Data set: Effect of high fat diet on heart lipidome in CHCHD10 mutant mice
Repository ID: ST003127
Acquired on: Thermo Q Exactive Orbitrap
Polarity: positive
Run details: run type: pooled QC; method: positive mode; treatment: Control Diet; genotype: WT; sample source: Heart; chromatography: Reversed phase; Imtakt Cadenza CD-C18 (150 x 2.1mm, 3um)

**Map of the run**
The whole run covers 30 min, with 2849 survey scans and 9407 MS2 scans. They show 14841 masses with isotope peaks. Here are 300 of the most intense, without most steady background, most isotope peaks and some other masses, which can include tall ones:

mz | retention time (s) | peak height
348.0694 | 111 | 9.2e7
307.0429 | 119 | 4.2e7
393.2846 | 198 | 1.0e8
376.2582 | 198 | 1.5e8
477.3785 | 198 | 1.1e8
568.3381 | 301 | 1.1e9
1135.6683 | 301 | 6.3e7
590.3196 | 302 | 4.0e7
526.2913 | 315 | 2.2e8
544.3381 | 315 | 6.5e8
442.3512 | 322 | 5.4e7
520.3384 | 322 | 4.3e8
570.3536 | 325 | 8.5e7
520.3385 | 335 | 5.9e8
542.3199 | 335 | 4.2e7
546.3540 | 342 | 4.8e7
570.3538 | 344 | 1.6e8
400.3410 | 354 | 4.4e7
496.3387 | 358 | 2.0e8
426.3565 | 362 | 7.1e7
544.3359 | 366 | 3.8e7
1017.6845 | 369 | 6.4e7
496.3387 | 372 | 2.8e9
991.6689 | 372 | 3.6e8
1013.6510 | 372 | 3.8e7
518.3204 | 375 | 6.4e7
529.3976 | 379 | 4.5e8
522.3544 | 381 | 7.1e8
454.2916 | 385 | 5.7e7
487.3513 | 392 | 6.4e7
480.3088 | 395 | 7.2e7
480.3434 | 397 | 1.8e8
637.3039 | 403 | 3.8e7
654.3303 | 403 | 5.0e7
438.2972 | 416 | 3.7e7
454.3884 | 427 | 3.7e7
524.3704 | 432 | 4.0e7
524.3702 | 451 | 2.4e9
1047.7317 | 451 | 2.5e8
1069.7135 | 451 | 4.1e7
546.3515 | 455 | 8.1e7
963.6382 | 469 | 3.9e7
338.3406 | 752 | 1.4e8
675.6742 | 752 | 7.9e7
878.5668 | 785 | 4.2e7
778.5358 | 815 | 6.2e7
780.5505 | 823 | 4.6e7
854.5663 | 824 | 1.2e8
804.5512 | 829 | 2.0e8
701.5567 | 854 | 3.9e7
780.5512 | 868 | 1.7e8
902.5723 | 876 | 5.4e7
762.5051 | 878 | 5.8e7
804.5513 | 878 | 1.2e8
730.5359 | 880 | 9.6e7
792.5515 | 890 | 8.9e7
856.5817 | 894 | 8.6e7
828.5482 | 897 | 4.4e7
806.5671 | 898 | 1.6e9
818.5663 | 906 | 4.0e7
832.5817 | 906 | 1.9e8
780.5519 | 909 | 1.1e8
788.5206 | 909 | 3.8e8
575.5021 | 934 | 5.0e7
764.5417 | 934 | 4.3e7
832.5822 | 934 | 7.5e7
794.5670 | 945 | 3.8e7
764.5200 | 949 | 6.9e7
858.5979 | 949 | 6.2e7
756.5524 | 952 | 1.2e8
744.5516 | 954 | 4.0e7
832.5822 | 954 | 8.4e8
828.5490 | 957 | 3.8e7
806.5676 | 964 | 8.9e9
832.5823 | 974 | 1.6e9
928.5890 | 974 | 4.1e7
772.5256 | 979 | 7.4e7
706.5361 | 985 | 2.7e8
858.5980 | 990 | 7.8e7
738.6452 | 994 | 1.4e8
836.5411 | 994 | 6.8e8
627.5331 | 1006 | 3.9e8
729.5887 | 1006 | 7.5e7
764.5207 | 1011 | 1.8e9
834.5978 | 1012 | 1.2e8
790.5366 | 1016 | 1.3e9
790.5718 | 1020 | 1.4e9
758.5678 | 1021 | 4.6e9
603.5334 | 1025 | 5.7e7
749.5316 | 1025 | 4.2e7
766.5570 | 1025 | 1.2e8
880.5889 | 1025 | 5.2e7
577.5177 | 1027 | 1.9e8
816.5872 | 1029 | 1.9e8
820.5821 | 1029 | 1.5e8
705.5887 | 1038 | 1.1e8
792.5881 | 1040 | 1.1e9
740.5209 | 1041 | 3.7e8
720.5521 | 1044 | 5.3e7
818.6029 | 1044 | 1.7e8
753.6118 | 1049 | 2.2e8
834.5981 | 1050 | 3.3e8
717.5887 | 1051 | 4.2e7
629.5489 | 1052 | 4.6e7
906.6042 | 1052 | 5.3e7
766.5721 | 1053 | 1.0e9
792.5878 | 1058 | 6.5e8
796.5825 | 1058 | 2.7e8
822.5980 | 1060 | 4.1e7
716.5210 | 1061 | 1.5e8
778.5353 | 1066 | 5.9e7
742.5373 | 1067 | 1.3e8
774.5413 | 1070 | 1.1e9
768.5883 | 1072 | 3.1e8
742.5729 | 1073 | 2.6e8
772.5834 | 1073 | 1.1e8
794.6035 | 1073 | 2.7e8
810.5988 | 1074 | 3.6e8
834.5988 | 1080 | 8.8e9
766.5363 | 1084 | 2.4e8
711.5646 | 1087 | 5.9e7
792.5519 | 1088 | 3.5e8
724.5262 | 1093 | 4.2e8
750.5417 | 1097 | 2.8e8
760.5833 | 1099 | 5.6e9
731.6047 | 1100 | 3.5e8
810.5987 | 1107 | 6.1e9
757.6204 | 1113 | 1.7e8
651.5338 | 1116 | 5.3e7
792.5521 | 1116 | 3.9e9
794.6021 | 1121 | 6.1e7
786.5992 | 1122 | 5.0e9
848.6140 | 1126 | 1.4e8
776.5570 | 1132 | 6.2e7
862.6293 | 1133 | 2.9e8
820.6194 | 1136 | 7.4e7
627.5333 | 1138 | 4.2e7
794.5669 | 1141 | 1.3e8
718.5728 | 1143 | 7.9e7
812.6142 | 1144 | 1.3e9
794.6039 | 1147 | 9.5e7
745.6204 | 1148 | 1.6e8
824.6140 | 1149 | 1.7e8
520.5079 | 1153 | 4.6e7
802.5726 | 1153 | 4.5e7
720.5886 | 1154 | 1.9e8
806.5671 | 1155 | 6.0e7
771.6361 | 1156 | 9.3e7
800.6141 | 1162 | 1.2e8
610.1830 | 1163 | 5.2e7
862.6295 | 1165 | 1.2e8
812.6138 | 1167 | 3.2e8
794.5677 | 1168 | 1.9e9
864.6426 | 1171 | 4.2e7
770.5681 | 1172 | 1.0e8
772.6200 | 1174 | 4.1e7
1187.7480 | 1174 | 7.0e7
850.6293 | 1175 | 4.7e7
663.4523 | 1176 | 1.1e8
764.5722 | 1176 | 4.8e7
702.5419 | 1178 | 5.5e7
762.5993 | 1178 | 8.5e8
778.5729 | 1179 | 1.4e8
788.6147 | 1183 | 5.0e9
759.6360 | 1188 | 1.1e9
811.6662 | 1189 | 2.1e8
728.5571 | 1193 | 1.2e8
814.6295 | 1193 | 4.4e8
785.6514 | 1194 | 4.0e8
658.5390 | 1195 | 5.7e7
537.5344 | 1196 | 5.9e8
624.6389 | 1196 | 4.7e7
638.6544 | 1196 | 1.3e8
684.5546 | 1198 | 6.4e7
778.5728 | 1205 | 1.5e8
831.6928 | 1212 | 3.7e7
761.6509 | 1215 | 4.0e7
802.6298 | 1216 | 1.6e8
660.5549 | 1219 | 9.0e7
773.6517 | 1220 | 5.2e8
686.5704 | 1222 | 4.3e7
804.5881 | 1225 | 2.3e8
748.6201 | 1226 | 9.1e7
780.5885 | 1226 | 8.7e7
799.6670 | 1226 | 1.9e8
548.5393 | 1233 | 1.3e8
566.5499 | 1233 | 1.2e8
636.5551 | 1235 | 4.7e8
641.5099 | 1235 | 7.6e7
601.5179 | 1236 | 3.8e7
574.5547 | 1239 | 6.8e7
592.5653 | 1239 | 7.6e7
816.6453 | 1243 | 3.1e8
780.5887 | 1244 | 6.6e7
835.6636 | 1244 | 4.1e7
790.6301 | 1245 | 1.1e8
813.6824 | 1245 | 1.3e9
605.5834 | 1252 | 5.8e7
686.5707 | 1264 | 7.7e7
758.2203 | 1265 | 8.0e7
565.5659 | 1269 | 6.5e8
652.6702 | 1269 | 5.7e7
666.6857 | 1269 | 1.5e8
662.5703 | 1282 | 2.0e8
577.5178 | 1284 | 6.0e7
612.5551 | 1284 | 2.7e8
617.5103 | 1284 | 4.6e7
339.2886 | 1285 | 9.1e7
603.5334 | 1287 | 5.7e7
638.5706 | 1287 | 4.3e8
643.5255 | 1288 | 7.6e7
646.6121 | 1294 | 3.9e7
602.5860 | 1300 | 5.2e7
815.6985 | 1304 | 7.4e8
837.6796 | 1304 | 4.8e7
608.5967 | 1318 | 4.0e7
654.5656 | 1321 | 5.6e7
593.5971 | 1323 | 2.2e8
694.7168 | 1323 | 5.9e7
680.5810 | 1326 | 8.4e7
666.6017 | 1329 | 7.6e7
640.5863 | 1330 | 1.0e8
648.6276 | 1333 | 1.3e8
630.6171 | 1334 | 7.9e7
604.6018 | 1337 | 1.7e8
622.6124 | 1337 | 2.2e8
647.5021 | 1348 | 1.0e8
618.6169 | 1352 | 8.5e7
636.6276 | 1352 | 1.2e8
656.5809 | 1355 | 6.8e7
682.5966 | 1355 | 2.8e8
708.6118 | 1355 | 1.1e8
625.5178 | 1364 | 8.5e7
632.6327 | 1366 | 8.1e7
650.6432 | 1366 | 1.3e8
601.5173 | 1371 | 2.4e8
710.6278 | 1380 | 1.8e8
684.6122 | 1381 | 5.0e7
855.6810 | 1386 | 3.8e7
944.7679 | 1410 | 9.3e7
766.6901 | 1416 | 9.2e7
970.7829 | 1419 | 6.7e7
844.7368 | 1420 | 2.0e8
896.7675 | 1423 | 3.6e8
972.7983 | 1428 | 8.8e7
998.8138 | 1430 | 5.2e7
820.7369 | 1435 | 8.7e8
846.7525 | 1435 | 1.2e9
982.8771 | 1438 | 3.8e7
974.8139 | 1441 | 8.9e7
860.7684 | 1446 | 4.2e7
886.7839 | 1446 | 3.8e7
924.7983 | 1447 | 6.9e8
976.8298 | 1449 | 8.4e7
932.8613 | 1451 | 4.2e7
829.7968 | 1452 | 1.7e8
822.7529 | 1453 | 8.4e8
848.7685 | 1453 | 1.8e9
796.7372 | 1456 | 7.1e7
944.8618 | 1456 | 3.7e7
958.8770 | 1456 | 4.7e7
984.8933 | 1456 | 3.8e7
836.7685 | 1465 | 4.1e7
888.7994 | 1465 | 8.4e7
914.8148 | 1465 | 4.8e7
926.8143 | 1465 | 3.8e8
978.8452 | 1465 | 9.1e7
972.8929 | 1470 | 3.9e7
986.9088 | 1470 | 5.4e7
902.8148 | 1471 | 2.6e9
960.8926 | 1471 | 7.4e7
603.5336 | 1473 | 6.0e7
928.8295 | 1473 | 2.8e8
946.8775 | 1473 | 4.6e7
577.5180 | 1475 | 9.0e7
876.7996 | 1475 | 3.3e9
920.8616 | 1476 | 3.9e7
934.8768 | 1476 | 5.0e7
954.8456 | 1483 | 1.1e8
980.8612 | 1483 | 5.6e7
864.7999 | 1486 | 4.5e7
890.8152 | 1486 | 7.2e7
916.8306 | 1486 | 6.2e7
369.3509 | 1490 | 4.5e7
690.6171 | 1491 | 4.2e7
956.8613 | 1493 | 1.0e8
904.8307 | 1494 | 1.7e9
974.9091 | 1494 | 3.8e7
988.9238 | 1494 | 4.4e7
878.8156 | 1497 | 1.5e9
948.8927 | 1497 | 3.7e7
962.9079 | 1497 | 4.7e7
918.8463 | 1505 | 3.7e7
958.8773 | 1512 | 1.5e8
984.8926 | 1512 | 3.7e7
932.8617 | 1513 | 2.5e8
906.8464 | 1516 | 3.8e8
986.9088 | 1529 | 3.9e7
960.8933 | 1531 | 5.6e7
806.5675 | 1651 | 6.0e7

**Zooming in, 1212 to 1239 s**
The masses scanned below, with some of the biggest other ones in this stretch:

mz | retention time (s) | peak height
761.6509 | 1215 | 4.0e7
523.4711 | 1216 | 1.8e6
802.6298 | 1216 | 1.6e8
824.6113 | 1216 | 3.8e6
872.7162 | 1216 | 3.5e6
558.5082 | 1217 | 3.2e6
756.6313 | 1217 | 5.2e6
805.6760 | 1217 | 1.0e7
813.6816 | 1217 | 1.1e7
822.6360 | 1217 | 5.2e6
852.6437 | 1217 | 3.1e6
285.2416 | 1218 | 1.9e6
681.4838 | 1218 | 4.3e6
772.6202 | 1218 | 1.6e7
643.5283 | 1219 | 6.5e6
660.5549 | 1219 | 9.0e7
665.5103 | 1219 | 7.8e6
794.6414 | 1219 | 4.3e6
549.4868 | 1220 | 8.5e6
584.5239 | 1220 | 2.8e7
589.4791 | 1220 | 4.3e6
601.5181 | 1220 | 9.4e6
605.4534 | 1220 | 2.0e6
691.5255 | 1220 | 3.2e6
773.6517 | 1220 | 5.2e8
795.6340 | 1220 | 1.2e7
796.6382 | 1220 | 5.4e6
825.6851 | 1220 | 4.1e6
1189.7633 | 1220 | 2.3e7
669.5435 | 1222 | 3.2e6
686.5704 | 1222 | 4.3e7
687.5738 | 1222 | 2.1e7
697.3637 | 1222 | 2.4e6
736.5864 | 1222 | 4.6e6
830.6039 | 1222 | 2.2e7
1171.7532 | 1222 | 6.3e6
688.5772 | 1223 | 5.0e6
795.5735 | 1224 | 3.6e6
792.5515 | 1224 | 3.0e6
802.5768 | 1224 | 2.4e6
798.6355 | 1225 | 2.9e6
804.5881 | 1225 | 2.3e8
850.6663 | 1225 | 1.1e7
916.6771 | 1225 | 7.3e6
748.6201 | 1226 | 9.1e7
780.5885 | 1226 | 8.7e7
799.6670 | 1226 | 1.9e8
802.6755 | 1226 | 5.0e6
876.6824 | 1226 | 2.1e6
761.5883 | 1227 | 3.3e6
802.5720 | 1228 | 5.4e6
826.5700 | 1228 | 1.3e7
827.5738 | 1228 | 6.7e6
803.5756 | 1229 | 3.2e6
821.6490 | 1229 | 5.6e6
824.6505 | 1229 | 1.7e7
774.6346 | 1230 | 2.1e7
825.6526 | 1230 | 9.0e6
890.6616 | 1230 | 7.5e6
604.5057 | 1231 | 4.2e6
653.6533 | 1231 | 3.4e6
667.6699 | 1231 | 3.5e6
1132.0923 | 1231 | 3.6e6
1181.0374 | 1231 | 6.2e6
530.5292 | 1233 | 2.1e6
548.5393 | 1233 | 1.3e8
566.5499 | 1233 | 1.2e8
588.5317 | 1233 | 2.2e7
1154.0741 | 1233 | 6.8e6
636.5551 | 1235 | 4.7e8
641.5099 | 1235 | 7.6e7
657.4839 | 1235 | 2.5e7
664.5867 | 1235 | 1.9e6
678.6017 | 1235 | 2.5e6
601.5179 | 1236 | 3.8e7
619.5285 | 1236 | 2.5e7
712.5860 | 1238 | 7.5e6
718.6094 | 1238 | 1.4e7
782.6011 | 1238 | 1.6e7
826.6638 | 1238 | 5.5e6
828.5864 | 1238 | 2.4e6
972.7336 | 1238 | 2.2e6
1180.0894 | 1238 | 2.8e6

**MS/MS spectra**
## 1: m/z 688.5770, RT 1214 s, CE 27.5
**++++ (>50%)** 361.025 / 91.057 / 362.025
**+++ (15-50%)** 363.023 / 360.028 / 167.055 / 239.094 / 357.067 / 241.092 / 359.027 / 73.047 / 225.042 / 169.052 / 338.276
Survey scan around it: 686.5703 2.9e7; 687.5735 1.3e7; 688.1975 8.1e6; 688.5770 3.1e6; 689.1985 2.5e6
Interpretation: No annotation. The spectrum may be mixed.

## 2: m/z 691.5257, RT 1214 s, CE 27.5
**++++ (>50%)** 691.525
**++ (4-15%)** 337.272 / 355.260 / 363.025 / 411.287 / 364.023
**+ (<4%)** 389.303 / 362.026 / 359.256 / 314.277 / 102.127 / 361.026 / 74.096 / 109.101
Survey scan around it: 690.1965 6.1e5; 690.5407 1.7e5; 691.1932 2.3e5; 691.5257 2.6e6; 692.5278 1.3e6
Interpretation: Ion formula probably C43H72NaO5+.
Peak formulas, by exact mass: 109.101 = C8H13+ | 337.272 = C21H37O3+ | 355.260 = C22H36NaO2+ | 359.256 = C21H36NaO3+ | 389.303 = C23H42NaO3+ | 411.287 = C25H40NaO3+ | 691.525 = C43H72NaO5+ (precursor)

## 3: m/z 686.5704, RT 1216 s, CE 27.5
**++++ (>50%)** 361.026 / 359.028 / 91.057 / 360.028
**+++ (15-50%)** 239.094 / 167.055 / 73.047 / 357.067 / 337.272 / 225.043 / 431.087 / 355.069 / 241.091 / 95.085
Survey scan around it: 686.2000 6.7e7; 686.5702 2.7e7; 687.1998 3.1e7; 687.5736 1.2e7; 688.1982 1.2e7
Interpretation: Comes out with scan 2, and together they fit one molecule, C43H72O5, as [M+Na]+ there and [M+NH4]+ here. That would make the ion C43H76NO5+.

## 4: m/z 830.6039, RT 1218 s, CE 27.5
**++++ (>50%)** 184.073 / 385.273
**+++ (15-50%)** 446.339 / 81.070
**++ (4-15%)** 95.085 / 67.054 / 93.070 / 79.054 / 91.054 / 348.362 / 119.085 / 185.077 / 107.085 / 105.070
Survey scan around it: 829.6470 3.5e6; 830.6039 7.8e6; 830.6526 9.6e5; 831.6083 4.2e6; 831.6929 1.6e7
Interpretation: Composition C49H85NO7P+; not identified further. Likely class: Glycerophospholipids.
Peak formulas, by exact mass: 67.054 = C5H7+ | 79.054 = C6H7+ | 81.070 = C6H9+ | 91.054 = C7H7+ | 93.070 = C7H9+ | 95.085 = C7H11+ | 105.070 = C8H9+ | 107.085 = C8H11+ | 119.085 = C9H11+ | 348.362 = C24H46N+ | 385.273 = C25H37O3+ | 446.339 = C24H49NO4P+

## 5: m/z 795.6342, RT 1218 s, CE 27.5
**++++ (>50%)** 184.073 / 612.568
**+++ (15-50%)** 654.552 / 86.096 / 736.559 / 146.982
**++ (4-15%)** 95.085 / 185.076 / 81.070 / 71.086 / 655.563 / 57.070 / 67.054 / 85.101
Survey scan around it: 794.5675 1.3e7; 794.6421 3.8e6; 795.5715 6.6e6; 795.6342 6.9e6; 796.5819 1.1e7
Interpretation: Composition C44H89N2NaO6P+; not identified further. Likely class: Sphingolipids. Another ion of the same compound would help confirm this.
Peak formulas, by exact mass: 57.070 = C4H9+ | 67.054 = C5H7+ | 71.086 = C5H11+ | 81.070 = C6H9+ | 85.101 = C6H13+ | 86.096 = C5H12N+ | 95.085 = C7H11+ | 146.982 = C2H5NaO4P+ | 612.568 = C39H75NNaO2+ | 736.559 = C41H80NNaO6P+ loss of C3H9N

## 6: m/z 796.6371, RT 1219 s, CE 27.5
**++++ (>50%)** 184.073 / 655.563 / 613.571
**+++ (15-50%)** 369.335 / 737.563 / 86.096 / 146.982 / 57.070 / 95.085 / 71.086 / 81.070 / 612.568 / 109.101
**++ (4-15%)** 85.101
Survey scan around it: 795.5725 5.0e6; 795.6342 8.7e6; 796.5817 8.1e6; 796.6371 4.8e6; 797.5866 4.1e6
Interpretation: Small ions: 109.101 C8H13+, 95.085 C7H11+, 86.096 C5H12N+, 85.101 C6H13+, 81.070 C6H9+, 71.086 C5H11+, 57.070 C4H9+. The spectrum may be mixed.

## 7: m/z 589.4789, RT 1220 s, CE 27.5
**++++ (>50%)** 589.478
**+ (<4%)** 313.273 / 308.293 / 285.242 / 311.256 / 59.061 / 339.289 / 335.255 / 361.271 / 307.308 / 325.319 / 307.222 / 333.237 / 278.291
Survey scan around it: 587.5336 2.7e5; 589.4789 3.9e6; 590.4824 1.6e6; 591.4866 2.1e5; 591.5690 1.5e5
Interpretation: Likely formula C35H66O5 ([M+Na]+, ion C35H66NaO5+). Likely class: Glycerolipids.
Peak formulas, by exact mass: 285.242 = C17H33O3+ | 311.256 = C17H36NaO3+ | 313.273 = C19H37O3+ | 335.255 = C19H36NaO3+ | 339.289 = C21H39O3+ | 361.271 = C21H38NaO3+ | 589.478 = C35H66NaO5+ (precursor)

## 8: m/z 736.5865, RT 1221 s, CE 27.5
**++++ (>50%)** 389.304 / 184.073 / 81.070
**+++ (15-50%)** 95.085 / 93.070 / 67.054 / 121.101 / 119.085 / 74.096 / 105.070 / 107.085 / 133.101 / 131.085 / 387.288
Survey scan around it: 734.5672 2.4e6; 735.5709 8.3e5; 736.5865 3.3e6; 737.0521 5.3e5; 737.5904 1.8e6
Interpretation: Ranked ion formulas (unconfirmed): C47H78NO5+, score 0.82. Assuming C47H78NO5+: assigned ions: 389.304 C25H41O3+, 387.288 C25H39O3+, 133.101 C10H13+, 131.085 C10H11+, 121.101 C9H13+, 119.085 C9H11+, 107.085 C8H11+, 105.070 C8H9+, 95.085 C7H11+, 93.070 C7H9+, 81.070 C6H9+, 67.054 C5H7+.

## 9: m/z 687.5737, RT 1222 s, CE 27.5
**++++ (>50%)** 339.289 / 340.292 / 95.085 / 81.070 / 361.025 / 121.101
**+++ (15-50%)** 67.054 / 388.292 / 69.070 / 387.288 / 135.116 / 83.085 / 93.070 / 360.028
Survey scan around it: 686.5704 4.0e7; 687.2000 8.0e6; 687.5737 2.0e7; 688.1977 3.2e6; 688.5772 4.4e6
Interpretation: Composition C43H76NO5+; not identified further. Likely class: Glycerolipids. What was isolated is the M+1 isotope of that ion.

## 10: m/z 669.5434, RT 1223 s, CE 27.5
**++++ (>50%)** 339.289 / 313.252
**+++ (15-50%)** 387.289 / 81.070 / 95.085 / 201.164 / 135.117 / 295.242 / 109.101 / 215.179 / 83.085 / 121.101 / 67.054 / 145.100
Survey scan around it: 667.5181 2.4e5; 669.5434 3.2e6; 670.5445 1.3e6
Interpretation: Appears at about the same time as scan 2, and together they fit one molecule, C43H72O5, as [M+Na]+ there and [M+H]+ here. That would make the ion C43H73O5+.
Peak formulas, by exact mass: 67.054 = C5H7+ | 81.070 = C6H9+ | 83.085 = C6H11+ | 95.085 = C7H11+ | 109.101 = C8H13+ | 121.101 = C9H13+ | 135.117 = C10H15+ | 145.100 = C11H13+ | 201.164 = C15H21+ | 215.179 = C16H23+ | 295.242 = C22H31+ | 313.252 = C22H33O+ | 339.289 = C21H39O3+ | 387.289 = C25H39O3+

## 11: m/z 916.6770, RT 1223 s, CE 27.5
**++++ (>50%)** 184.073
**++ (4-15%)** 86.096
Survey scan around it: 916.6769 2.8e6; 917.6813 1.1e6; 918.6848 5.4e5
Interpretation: Likely formula C54H94NO8P ([M+H]+, ion C54H95NO8P+). Likely class: Glycerophospholipids.
Peak formulas, by exact mass: 86.096 = C5H12N+

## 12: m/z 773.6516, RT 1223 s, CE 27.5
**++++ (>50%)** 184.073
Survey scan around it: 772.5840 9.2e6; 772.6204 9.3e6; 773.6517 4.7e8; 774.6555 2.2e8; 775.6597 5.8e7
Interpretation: [M+H]+ of SM 39:1;O2, C44H89N2O6P.

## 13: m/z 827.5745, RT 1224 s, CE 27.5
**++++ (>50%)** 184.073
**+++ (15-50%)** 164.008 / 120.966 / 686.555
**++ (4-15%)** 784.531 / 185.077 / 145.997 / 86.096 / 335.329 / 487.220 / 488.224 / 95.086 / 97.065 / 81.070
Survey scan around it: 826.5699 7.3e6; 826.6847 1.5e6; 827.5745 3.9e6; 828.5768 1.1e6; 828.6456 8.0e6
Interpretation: Ion formula probably C47H82NNaO7P+. What was isolated is the M+1 isotope of that ion.

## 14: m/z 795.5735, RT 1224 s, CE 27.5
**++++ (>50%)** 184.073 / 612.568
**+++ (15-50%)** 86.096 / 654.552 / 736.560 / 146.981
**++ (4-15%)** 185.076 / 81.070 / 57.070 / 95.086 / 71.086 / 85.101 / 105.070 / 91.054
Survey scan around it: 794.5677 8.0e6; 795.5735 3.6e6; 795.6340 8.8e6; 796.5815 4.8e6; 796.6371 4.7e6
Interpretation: Composition C45H81NO8P+; not identified further. Likely class: Glycerophospholipids. What was isolated is the M+1 isotope of that ion. The spectrum may be mixed.

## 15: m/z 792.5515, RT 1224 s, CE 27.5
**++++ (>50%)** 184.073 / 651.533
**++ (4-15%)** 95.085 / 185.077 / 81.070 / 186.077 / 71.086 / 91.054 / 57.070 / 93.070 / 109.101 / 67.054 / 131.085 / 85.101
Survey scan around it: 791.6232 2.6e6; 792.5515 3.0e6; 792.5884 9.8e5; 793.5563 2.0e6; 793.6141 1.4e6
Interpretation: Ion formula probably C45H79NO8P+. Likely class: Glycerophospholipids.
Peak formulas, by exact mass: 57.070 = C4H9+ | 67.054 = C5H7+ | 71.086 = C5H11+ | 81.070 = C6H9+ | 85.101 = C6H13+ | 91.054 = C7H7+ | 93.070 = C7H9+ | 95.085 = C7H11+ | 109.101 = C8H13+ | 131.085 = C10H11+ | 651.533 = C43H71O4+

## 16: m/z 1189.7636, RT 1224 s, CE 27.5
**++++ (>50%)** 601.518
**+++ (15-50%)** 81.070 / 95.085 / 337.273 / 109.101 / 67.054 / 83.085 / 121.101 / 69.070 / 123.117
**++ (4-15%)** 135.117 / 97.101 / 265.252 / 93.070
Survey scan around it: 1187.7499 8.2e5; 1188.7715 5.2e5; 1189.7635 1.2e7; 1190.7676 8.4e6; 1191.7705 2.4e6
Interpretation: Ion formula probably C63H115O16P2+. Likely class: Glycerophospholipids.
Peak formulas, by exact mass: 67.054 = C5H7+ | 69.070 = C5H9+ | 81.070 = C6H9+ | 83.085 = C6H11+ | 93.070 = C7H9+ | 95.085 = C7H11+ | 97.101 = C7H13+ | 109.101 = C8H13+ | 121.101 = C9H13+ | 123.117 = C9H15+ | 135.117 = C10H15+ | 265.252 = C18H33O+ | 337.273 = C21H37O3+

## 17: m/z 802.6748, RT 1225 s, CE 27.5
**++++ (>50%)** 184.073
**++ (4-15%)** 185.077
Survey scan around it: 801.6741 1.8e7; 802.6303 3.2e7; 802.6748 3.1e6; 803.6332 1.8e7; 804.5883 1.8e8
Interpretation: Ion formula probably C45H93N3O6P+. Another ion of the same compound would help confirm this. The spectrum may be mixed.

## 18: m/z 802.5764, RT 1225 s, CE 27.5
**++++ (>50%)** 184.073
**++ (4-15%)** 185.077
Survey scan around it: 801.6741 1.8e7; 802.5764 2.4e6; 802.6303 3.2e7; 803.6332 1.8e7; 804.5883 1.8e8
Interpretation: Likely formula C47H80NO7P ([M+H]+, ion C47H81NO7P+). A better scan would help confirm this. The spectrum may be mixed.

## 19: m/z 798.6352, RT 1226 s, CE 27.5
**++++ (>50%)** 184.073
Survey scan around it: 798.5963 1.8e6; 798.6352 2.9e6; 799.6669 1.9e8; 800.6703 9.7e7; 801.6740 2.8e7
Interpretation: Likely formula C46H88NO7P ([M+H]+, ion C46H89NO7P+). Likely class: Glycerophospholipids.

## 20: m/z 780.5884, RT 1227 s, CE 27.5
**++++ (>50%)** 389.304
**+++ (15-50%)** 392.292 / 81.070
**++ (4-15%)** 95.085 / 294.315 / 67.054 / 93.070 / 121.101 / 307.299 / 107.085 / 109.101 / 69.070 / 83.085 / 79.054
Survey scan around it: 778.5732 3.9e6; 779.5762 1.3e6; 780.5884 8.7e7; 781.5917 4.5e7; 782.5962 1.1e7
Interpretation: Composition C45H83NO7P+; not identified further. Likely class: Glycerophospholipids.
Peak formulas, by exact mass: 67.054 = C5H7+ | 69.070 = C5H9+ | 79.054 = C6H7+ | 81.070 = C6H9+ | 83.085 = C6H11+ | 93.070 = C7H9+ | 95.085 = C7H11+ | 107.085 = C8H11+ | 109.101 = C8H13+ | 121.101 = C9H13+ | 294.315 = C20H40N+ | 307.299 = C21H39O+ | 389.304 = C25H41O3+ | 392.292 = C20H43NO4P+

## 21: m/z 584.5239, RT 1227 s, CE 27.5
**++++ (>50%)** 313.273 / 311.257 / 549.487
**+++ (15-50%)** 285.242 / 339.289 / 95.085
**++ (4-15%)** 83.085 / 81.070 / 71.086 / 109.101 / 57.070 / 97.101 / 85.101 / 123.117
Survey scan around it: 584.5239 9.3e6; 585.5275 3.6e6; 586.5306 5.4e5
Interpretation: Comes out with scan 7, and together they fit one molecule, C35H66O5, as [M+Na]+ there and [M+NH4]+ here. [M+NH4]+ of DG 32:1, C35H66O5 (rule-based lipid annotation). Sum composition; the individual chains are not resolved.
Peak formulas, by exact mass: 57.070 = C4H9+ | 71.086 = C5H11+ | 81.070 = C6H9+ | 83.085 = C6H11+ | 85.101 = C6H13+ | 95.085 = C7H11+ | 97.101 = C7H13+ | 109.101 = C8H13+ | 123.117 = C9H15+ | 285.242 = C17H33O3+ | 311.257 = C19H35O3+ | 313.273 = C19H37O3+ | 339.289 = C21H39O3+ | 549.487 = C35H65O4+ loss of H2O + NH3

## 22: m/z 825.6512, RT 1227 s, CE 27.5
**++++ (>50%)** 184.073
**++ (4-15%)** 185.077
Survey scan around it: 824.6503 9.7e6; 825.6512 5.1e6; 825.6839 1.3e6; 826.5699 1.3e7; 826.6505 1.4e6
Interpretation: [M+H]+ of PC O-40:4, C48H90NO7P. What was isolated is the M+1 isotope of that ion.

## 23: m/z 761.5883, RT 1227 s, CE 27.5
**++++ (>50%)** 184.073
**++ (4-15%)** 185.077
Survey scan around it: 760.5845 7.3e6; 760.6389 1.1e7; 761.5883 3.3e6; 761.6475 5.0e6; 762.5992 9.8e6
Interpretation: Probably PC 34:1, C42H82NO8P, as [M+H]+. What was isolated is the M+1 isotope of that ion. The spectrum may be mixed.

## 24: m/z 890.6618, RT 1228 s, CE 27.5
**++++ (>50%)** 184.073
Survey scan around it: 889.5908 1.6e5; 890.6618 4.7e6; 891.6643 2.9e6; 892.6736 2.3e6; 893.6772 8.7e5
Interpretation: [M+H]+ of PC 44:6, C52H92NO8P.

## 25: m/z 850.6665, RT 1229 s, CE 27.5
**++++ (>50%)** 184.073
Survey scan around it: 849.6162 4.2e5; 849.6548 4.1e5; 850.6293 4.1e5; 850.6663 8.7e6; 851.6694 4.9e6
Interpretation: Probably PC O-42:5, C50H92NO7P, as [M+H]+.

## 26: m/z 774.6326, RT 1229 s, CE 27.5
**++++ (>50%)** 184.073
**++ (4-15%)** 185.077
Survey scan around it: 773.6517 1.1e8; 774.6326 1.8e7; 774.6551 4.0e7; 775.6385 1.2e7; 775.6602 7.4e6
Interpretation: No confident match or formula. The spectrum may be mixed.

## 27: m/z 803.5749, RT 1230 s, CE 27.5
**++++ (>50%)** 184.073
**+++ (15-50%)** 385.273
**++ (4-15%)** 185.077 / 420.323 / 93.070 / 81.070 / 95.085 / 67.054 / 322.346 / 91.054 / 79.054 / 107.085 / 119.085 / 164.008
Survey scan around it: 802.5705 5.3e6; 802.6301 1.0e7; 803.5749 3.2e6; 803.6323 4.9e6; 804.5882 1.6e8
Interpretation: Ion formula probably C47H81NO7P+. The spectrum may be mixed.

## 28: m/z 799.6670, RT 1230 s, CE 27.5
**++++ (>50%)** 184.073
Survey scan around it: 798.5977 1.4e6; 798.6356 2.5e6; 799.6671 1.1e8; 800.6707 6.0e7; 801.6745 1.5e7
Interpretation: [M+H]+ of SM 41:2;O2, C46H91N2O6P.

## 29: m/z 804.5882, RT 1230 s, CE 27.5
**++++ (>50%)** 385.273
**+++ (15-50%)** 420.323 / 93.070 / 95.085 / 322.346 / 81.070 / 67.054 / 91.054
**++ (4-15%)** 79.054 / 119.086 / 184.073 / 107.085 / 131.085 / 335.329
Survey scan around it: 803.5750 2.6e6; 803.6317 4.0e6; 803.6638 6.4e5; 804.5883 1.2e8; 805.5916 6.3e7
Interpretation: Composition C47H83NO7P+; not identified further. Likely class: Glycerophospholipids.
Peak formulas, by exact mass: 67.054 = C5H7+ | 79.054 = C6H7+ | 81.070 = C6H9+ | 91.054 = C7H7+ | 93.070 = C7H9+ | 95.085 = C7H11+ | 107.085 = C8H11+ | 119.086 = C9H11+ | 131.085 = C10H11+ | 322.346 = C22H44N+ | 335.329 = C23H43O+ | 385.273 = C25H37O3+ | 420.323 = C22H47NO4P+

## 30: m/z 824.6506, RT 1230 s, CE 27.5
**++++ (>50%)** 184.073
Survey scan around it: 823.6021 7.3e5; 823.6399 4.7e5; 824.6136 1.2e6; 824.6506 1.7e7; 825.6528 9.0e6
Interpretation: Likely formula C48H90NO7P ([M+H]+, ion C48H91NO7P+). Likely class: Glycerophospholipids.

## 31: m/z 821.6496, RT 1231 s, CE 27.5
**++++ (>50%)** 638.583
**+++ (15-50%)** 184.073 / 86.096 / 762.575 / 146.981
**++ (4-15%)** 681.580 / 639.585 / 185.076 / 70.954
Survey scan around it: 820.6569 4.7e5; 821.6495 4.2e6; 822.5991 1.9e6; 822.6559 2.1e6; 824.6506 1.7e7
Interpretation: Appears at about the same time as scan 28, and together they fit one molecule, C46H91N2O6P, as [M+H]+ there and [M+Na]+ here. The ion is then C46H91N2NaO6P+.
Peak formulas, by exact mass: 86.096 = C5H12N+ | 146.981 = C2H5NaO4P+ | 638.583 = C41H77NNaO2+ | 762.575 = C43H82NNaO6P+ loss of C3H9N

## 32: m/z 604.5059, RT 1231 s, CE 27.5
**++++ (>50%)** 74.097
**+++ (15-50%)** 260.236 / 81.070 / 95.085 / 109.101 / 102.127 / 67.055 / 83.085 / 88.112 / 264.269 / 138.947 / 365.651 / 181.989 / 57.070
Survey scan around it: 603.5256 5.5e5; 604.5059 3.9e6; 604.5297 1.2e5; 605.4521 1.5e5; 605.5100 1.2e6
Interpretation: Tentatively the lipid Cer 36:1;O2 (C36H71NO3, [M+K]+). Another ion of the same compound would help confirm this.
Peak formulas, by exact mass: 57.070 = C4H9+ | 67.055 = C5H7+ | 74.097 = C4H12N+ | 81.070 = C6H9+ | 83.085 = C6H11+ | 88.112 = C5H14N+ | 95.085 = C7H11+ | 102.127 = C6H16N+ | 109.101 = C8H13+ | 260.236 = C18H30N+ | 264.269 = C18H34N+

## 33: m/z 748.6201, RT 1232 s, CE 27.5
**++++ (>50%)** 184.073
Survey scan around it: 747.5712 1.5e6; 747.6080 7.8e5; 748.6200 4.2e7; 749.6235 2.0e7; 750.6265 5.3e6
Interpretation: [M+H]+ of PC O-34:0, C42H86NO7P.

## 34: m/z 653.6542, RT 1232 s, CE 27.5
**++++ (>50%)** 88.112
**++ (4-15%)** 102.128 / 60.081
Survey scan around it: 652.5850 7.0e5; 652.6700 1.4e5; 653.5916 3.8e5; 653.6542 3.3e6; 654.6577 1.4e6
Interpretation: Ion C41H85N2O3+; neutral C41H84N2O3, RDBE 1; structure open.
Peak formulas, by exact mass: 60.081 = C3H10N+ | 88.112 = C5H14N+ | 102.128 = C6H16N+

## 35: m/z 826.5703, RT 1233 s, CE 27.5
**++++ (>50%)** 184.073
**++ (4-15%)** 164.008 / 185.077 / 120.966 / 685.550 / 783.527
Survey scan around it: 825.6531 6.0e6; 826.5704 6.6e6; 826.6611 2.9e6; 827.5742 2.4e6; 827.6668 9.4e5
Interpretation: Composition C44H86KNO8P+; not identified further. Likely class: Glycerophospholipids. Another ion of the same compound would help confirm this.
Peak formulas, by exact mass: 783.527 = C42H81KO8P+ loss of C2H5N

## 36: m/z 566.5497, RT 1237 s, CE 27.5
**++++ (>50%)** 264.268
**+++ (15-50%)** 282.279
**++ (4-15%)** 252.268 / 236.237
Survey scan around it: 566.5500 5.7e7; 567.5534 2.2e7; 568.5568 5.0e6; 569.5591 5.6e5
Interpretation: Comes out with scan 32, and the two masses fit one molecule, C36H71NO3, as [M+K]+ there and [M+H]+ here. ceramide; Cer 18:1;O2/18:0; C36H71NO3; [M+H]+. Double-bond positions are not determined.
Peak formulas, by exact mass: 236.237 = C16H30N+ | 252.268 = C17H34N+ | 264.268 = C18H34N+ | 282.279 = C18H36NO+

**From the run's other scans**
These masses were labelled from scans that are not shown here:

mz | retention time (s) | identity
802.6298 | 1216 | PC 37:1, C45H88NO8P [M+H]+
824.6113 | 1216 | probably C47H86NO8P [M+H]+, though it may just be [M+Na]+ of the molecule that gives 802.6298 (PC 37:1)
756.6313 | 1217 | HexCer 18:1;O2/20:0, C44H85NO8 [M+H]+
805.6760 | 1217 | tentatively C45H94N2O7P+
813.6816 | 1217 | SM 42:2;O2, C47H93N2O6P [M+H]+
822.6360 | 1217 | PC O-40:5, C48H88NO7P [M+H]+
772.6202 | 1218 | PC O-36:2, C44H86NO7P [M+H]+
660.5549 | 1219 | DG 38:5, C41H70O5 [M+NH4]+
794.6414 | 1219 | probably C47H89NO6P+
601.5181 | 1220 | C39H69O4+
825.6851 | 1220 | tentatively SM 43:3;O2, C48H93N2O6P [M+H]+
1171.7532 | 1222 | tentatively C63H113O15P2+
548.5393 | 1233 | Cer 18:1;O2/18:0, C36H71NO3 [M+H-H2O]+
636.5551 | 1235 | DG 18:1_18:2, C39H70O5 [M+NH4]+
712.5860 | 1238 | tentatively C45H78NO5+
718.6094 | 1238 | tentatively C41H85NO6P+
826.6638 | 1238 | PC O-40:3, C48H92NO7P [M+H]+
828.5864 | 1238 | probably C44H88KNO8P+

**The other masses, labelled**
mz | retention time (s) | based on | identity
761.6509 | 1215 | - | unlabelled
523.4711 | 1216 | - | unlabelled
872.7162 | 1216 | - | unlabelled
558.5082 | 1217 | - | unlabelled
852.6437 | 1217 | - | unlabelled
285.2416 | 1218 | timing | probably an in-source fragment of the molecule that gives 584.5239 (DG 32:1)
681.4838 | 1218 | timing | probably [M+K]+ of the molecule that gives 660.5549 (DG 38:5)
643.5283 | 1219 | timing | probably [M+H]+ of the molecule that gives 660.5549 (DG 38:5)
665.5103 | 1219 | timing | probably [M+Na]+ of the molecule that gives 660.5549 (DG 38:5)
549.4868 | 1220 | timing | probably [M+H-H2O]+ of the molecule that gives 584.5239 (DG 32:1)
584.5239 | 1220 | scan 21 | DG 32:1, C35H66O5 [M+NH4]+
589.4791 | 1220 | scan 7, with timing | probably [M+Na]+ of the molecule that gives 584.5239 (DG 32:1)
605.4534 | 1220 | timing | probably [M+K]+ of the molecule that gives 584.5239 (DG 32:1)
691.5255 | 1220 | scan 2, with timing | probably [M+Na]+ of the molecule that gives 686.5704 (tentatively C43H72O5)
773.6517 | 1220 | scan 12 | SM 39:1;O2, C44H89N2O6P [M+H]+
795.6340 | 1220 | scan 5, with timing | probably [M+Na]+ of the molecule that gives 773.6517 (SM 39:1;O2)
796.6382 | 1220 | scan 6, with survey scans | probably an isotope peak of 795.6340
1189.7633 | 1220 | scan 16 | tentatively C63H115O16P2+
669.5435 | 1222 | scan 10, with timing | probably [M+H]+ of the molecule that gives 686.5704 (tentatively C43H72O5)
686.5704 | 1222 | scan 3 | tentatively C43H76NO5+ (the spectrum may be mixed), which with 669.5435 and 691.5255 fits [M+NH4]+ of C43H72O5
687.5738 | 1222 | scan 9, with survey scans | probably an isotope peak of 686.5704
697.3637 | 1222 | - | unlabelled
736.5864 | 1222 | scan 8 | unlabelled
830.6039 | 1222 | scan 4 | C49H85NO7P+
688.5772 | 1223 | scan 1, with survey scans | probably an isotope peak of 686.5704
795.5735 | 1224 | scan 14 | perhaps an isotope peak of C45H81NO8P+
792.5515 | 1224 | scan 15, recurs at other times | tentatively C45H79NO8P+ (perhaps background, or a peak's tail)
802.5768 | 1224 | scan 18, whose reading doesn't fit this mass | unlabelled
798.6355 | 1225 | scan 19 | probably C46H88NO7P [M+H]+
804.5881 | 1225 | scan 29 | C47H83NO7P+
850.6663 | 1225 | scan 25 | likely PC O-42:5, C50H92NO7P [M+H]+
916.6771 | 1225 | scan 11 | probably C54H94NO8P [M+H]+
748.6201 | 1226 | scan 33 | PC O-34:0, C42H86NO7P [M+H]+
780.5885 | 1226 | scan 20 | C45H83NO7P+
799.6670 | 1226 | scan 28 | SM 41:2;O2, C46H91N2O6P [M+H]+
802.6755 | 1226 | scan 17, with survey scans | probably an isotope peak of 799.6670, and not the ion that its scan alone suggests
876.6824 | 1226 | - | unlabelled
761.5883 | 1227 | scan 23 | perhaps an isotope peak of C42H83NO8P+
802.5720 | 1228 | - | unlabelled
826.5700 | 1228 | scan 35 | probably C44H86KNO8P+
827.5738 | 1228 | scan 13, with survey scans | probably an isotope peak of 826.5700
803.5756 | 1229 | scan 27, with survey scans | probably an isotope peak of 802.5720
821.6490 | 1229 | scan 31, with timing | probably [M+Na]+ of the molecule that gives 799.6670 (SM 41:2;O2)
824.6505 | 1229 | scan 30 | probably C48H90NO7P [M+H]+
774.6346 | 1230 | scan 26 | unlabelled
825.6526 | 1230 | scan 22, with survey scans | probably an isotope peak of 824.6505
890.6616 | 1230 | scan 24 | PC 44:6, C52H92NO8P [M+H]+
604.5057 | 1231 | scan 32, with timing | probably [M+K]+ of the molecule that gives 566.5499 (Cer 18:1;O2/18:0)
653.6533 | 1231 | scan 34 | C41H85N2O3+
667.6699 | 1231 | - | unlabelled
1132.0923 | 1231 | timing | probably [2M+H]+ of the molecule that gives 566.5499 (Cer 18:1;O2/18:0)
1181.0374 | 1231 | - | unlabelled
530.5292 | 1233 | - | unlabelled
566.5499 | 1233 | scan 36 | Cer 18:1;O2/18:0, C36H71NO3 [M+H]+
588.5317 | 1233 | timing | probably [M+Na]+ of the molecule that gives 566.5499 (Cer 18:1;O2/18:0)
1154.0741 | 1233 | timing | probably [2M+Na]+ of the molecule that gives 566.5499 (Cer 18:1;O2/18:0)
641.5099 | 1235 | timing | probably [M+Na]+ of the molecule that gives 636.5551 (DG 18:1_18:2)
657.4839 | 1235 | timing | probably [M+K]+ of the molecule that gives 636.5551 (DG 18:1_18:2)
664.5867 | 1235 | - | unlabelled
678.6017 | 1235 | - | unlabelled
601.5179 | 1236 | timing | probably [M+H-H2O]+ of the molecule that gives 636.5551 (DG 18:1_18:2)
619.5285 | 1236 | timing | probably [M+H]+ of the molecule that gives 636.5551 (DG 18:1_18:2)
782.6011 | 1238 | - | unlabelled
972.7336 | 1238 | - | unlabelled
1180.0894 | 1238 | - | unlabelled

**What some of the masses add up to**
- At 1219 s, 4 masses probably come from one molecule, DG 38:5 (C41H70O5): 660.5549 [M+NH4]+, 643.5283 [M+H]+, 665.5103 [M+Na]+ and 681.4838 [M+K]+.
- At 1220 s, 2 masses probably come from one molecule, SM 39:1;O2 (C44H89N2O6P): 773.6517 [M+H]+ and 795.6340 [M+Na]+.
- At 1220 s, 5 masses probably come from one molecule, DG 32:1 (C35H66O5): 584.5239 [M+NH4]+, 589.4791 [M+Na]+, 605.4534 [M+K]+, 549.4868 [M+H-H2O]+ and 285.2416 fragment.
- At 1222 s, 3 masses probably come from one molecule, C43H72O5: 686.5704 [M+NH4]+, 669.5435 [M+H]+ and 691.5255 [M+Na]+.
- At 1226 s, 2 masses probably come from one molecule, SM 41:2;O2 (C46H91N2O6P): 799.6670 [M+H]+ and 821.6490 [M+Na]+.
- At 1233 s, 5 masses probably come from one molecule, Cer 18:1;O2/18:0 (C36H71NO3): 566.5499 [M+H]+, 588.5317 [M+Na]+, 604.5057 [M+K]+, 1132.0923 [2M+H]+ and 1154.0741 [2M+Na]+.
- At 1235 s, 5 masses probably come from one molecule, DG 18:1_18:2 (C39H70O5): 636.5551 [M+NH4]+, 619.5285 [M+H]+, 641.5099 [M+Na]+, 657.4839 [M+K]+ and 601.5179 [M+H-H2O]+.